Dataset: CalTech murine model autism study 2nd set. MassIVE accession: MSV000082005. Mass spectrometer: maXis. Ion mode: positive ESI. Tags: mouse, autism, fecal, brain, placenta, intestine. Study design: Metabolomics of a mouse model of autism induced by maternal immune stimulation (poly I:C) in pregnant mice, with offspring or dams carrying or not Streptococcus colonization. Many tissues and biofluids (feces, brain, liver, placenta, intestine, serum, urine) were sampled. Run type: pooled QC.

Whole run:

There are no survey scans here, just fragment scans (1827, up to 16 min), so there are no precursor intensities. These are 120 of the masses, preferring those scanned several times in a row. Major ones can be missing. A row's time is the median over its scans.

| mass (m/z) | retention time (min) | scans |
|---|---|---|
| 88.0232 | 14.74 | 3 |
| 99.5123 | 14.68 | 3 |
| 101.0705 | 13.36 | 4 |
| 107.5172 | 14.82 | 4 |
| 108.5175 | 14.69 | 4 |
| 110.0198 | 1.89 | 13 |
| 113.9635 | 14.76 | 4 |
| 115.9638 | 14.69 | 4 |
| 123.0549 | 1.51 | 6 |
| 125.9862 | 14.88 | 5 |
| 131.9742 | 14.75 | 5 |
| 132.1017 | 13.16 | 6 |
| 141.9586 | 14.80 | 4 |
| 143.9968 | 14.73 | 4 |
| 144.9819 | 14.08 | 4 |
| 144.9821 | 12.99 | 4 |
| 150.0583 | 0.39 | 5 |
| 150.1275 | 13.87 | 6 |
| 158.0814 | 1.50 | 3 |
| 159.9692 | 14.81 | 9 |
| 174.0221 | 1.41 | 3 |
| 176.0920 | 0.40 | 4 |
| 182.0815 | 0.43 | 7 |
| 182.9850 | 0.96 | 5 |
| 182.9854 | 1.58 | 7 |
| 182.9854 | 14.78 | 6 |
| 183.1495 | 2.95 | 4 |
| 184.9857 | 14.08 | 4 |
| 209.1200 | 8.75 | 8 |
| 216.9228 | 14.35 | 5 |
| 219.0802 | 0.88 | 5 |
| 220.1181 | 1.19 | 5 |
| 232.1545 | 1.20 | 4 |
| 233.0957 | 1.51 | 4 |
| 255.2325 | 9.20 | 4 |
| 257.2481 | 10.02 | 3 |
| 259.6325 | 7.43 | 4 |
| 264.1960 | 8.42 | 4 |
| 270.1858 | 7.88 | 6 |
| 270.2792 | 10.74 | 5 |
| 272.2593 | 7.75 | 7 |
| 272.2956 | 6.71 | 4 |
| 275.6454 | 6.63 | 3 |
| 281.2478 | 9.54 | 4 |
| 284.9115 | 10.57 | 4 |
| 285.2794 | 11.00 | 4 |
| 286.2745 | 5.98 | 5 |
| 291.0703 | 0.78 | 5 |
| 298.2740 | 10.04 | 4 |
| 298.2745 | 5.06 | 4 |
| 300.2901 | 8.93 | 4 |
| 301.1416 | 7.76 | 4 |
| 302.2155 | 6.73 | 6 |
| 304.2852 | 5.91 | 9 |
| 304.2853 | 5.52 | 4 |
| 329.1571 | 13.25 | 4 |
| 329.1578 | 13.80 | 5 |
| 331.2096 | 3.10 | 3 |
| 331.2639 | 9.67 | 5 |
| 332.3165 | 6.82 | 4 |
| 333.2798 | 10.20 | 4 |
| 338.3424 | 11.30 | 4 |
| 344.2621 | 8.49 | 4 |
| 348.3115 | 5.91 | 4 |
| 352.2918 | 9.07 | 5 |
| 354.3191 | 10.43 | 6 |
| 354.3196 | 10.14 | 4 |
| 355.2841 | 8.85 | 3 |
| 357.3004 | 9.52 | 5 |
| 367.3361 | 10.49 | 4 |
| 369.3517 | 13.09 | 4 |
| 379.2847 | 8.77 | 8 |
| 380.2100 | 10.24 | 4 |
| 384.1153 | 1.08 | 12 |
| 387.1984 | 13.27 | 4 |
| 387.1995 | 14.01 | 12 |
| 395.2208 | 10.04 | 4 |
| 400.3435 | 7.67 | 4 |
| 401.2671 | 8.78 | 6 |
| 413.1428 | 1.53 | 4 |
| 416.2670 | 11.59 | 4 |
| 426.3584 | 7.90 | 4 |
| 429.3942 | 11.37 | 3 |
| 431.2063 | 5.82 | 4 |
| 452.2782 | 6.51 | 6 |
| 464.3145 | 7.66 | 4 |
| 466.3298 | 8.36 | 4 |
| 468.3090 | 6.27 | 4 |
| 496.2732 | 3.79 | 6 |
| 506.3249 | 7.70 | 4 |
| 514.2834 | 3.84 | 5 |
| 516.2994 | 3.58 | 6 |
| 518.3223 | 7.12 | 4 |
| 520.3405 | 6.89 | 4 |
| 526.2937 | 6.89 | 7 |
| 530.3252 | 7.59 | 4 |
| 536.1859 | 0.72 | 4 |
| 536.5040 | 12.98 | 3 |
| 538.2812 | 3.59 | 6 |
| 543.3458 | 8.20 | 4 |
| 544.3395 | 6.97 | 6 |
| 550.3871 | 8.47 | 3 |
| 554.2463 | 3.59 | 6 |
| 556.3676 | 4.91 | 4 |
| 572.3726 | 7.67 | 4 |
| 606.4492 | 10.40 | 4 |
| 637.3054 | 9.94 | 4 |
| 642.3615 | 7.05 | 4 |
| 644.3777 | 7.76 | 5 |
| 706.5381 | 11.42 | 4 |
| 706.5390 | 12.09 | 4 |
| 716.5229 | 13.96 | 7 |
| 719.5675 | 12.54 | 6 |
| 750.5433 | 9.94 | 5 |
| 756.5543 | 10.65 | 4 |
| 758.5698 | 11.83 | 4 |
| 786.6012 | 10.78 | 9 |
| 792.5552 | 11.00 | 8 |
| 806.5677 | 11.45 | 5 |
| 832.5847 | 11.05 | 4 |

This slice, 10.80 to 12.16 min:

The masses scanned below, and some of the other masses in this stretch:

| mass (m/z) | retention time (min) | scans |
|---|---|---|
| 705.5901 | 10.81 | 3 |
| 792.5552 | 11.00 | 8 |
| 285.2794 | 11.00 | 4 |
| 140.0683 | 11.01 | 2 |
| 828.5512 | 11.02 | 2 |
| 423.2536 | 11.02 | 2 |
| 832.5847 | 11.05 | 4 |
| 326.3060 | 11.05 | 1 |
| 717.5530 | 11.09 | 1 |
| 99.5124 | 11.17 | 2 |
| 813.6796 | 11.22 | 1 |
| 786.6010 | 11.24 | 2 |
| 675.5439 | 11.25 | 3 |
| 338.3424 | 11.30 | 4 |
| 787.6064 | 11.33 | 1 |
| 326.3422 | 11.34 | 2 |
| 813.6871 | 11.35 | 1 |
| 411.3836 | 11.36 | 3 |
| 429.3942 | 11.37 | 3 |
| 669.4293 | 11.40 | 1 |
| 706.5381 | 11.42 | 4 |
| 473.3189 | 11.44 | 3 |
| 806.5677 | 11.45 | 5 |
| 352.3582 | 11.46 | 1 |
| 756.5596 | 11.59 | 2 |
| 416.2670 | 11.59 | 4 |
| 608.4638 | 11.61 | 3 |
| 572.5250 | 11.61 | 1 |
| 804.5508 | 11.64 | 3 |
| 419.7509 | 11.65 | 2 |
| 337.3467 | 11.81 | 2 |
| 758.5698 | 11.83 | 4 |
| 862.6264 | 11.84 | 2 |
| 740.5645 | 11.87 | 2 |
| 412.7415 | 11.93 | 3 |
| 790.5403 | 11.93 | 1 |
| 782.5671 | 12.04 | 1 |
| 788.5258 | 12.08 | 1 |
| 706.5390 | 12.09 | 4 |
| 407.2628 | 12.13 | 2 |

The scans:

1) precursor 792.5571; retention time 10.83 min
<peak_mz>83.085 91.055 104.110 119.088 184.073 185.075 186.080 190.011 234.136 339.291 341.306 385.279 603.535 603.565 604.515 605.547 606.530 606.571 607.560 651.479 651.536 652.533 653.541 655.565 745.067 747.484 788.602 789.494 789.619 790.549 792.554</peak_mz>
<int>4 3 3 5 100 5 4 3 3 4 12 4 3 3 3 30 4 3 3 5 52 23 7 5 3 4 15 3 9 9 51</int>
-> Ion formula C45H79NO8P+; adduct and structure open. Class: Glycerophospholipids.
Peaks: 184.073 C5H15NO4P+ | 341.306 C21H41O3+ | 651.536 C43H71O4+ | 655.565 C43H75O4+

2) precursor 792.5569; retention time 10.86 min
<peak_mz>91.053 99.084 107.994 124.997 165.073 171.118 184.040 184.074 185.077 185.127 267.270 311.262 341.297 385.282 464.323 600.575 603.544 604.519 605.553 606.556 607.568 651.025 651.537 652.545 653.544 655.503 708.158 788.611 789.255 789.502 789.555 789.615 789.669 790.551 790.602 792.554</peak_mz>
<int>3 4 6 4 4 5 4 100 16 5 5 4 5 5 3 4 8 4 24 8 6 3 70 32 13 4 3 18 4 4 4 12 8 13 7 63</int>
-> Ion formula C45H79NO8P+; adduct and structure open. Class: Glycerophospholipids.
Peaks: 107.994 CH2NO5+ | 171.118 C13H15+ | 184.074 C5H15NO4P+ | 267.270 C18H35O+ | 605.553 C39H73O4+ | 607.568 C39H75O4+ | 651.537 C43H71O4+ | 652.545 C39H75NO4P+ | 792.554 precursor

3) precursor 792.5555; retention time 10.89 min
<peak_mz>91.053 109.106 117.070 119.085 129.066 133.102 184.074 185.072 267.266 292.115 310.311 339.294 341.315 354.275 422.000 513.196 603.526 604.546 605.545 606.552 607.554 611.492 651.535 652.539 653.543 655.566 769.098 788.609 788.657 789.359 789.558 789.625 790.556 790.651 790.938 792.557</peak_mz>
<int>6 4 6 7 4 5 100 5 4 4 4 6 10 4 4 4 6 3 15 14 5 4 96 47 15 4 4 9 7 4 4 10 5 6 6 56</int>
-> Ion formula C45H79NO8P+; adduct and structure open.
Peaks: 117.070 C9H9+ | 119.085 C9H11+ | 133.102 C10H13+ | 184.074 C5H15NO4P+ | 292.115 C8H23NO8P+ | 310.311 C20H40NO+ | 651.535 C43H71O4+ | 655.566 C43H75O4+

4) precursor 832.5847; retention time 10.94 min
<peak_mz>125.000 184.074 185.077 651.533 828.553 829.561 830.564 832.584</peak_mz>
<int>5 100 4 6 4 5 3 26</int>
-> Level 3: PC 40:7 | C48H82NO8P | [M+H]+. Only the total of carbons and double bonds is known.
Peaks: 125.000 C2H6O4P+ | 184.074 C5H15NO4P+ | 832.584 precursor

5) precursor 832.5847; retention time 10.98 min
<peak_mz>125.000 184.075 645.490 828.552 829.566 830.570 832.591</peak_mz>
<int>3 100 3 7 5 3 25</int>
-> phosphatidylcholine; PC 40:7; C48H82NO8P; [M+H]+. Only the total of carbons and double bonds is known.

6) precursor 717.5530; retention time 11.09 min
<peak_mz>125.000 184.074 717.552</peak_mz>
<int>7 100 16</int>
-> Ion formula probably C39H78N2O7P+.
Peaks: 125.000 C2H6O4P+ | 184.074 C5H15NO4P+ | 717.552 precursor

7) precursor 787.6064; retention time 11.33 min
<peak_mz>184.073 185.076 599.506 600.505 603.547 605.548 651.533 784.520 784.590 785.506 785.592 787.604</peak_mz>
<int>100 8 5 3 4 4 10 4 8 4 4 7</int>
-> Ion formula C44H85NO8P+; adduct and structure open. Class: Glycerophospholipids. The selected precursor is its M+1 isotope peak.

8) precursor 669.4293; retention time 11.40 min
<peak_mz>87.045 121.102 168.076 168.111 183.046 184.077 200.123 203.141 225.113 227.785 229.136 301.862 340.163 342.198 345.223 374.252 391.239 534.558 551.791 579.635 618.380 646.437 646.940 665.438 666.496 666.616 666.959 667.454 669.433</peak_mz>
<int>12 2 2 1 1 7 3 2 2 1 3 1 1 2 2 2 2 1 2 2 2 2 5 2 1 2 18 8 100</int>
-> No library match. No formula scored well. Small ions: 121.102 C9H13+, 87.045 C4H7O2+.

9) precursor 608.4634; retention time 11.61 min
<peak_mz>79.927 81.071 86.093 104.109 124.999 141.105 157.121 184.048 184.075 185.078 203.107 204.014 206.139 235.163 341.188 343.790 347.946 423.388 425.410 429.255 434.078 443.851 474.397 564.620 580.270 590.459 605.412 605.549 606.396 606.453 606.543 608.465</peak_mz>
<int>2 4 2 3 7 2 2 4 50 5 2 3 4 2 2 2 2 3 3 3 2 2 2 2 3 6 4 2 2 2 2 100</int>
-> Ion formula C32H67NO7P+; adduct and structure open.

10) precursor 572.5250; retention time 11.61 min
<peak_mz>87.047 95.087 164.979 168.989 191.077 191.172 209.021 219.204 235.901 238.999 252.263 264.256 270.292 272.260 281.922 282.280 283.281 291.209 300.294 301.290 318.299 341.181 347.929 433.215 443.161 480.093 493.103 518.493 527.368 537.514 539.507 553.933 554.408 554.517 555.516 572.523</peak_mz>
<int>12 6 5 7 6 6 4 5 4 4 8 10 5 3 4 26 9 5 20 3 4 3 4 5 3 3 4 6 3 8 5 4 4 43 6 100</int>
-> Probably Cer 34:0;O4, C34H69NO5, as [M+H]+.

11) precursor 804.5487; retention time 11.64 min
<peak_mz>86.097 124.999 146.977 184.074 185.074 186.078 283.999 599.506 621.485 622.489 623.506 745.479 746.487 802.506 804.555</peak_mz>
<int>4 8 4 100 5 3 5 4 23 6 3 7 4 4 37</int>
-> C46H79NO8P+; most likely C46H78NO8P as [M+H]+. No structure assigned. Class: Glycerophospholipids.
Peaks: 124.999 C2H6O4P+ | 184.074 C5H15NO4P+ | 599.506 C39H67O4+ | 621.485 C34H70O7P+ | 745.479 C43H70O8P+ loss of C3H9N | 804.555 precursor

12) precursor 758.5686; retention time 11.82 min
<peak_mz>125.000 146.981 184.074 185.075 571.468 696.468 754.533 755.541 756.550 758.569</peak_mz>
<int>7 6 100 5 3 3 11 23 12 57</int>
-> Probably PC 34:2, C42H80NO8P, as [M+H]+. This scan alone may not settle the call.
Peaks: 125.000 C2H6O4P+ | 184.074 C5H15NO4P+ | 758.569 precursor

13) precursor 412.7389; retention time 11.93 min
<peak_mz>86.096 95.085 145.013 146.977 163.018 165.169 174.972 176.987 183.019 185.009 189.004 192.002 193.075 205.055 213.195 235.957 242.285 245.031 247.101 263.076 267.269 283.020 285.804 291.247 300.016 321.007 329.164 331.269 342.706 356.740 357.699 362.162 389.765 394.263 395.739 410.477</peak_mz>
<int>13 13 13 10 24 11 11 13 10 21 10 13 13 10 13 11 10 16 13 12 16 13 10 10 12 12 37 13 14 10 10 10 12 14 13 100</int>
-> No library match. No formula scored well. Small ions: 95.085 C7H11+, 86.096 C5H12N+.

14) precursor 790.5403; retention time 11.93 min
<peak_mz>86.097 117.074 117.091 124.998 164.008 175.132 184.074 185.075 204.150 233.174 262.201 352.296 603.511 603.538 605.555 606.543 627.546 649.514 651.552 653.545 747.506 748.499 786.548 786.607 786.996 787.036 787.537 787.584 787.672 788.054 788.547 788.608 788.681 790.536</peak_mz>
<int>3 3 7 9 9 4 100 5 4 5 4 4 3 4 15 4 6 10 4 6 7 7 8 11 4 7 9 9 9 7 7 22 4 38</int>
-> Ion formula C45H77NO8P+; adduct and structure open.
Peaks: 117.091 C6H13O2+ | 184.074 C5H15NO4P+ | 233.174 C12H25O4+ | 605.555 C42H71NO+• | 790.536 precursor

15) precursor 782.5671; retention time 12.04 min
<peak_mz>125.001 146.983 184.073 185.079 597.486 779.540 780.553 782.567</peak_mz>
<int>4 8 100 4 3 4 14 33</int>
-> Ion formula probably C44H81NO8P+. Class: Glycerophospholipids.
Peaks: 184.073 C5H15NO4P+ | 782.567 precursor

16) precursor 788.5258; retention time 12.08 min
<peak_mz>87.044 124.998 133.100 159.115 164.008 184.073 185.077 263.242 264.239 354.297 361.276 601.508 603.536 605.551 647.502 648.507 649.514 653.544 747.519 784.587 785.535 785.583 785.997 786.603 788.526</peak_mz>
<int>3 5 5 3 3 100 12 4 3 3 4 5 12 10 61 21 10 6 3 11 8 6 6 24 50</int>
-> Ion formula C45H75NO8P+; adduct and structure open.

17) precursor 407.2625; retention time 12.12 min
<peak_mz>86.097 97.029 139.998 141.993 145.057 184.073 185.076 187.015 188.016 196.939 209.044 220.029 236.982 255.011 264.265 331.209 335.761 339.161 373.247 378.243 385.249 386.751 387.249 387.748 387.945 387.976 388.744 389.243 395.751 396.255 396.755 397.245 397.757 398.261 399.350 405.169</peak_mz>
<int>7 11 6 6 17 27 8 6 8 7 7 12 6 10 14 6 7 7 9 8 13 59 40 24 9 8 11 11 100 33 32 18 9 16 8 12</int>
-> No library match. No formula scored well. Small ions: 97.029 C5H5O2+, 86.097 C5H12N+.

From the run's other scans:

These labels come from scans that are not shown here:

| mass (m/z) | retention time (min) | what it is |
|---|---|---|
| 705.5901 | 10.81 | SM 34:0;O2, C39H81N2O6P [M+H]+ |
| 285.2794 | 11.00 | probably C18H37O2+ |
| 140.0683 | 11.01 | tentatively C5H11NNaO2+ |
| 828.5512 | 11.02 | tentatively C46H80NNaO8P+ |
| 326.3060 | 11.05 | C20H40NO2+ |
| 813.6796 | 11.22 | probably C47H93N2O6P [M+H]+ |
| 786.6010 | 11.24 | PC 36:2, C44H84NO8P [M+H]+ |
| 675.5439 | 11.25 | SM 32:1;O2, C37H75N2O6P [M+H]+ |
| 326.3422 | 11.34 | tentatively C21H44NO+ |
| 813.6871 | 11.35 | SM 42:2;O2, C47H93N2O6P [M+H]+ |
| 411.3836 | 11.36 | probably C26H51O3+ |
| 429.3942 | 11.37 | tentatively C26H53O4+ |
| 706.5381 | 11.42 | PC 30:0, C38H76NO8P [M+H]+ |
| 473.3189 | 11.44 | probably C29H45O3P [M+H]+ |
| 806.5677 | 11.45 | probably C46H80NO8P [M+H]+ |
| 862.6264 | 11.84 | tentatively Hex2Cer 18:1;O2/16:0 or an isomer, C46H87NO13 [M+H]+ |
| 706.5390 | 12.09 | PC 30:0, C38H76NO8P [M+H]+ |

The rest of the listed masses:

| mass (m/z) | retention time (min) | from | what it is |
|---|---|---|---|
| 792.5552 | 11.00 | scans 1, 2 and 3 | C45H79NO8P+ |
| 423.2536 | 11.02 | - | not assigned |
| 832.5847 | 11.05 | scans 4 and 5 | PC 40:7, C48H82NO8P [M+H]+ |
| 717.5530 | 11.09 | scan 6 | tentatively C39H78N2O7P+ |
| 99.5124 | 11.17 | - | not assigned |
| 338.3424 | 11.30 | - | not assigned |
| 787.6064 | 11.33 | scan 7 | perhaps an isotope peak of C44H85NO8P+ |
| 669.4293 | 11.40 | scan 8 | not assigned |
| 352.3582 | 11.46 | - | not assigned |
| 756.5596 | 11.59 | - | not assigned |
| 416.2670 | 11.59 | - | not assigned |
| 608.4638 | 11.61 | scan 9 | probably C32H67NO7P+ |
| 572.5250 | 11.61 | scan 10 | likely Cer 34:0;O4, C34H69NO5 [M+H]+ |
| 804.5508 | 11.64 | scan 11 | probably C46H78NO8P [M+H]+ |
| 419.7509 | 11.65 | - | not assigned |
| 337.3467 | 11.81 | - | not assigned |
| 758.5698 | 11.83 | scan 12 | likely PC 34:2, C42H80NO8P [M+H]+ |
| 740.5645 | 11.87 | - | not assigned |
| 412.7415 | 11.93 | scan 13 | not assigned |
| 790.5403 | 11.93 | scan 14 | C45H77NO8P+ |
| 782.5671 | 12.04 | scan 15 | tentatively C44H81NO8P+ |
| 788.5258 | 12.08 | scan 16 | probably C45H75NO8P+ |
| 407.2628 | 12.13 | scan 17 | not assigned |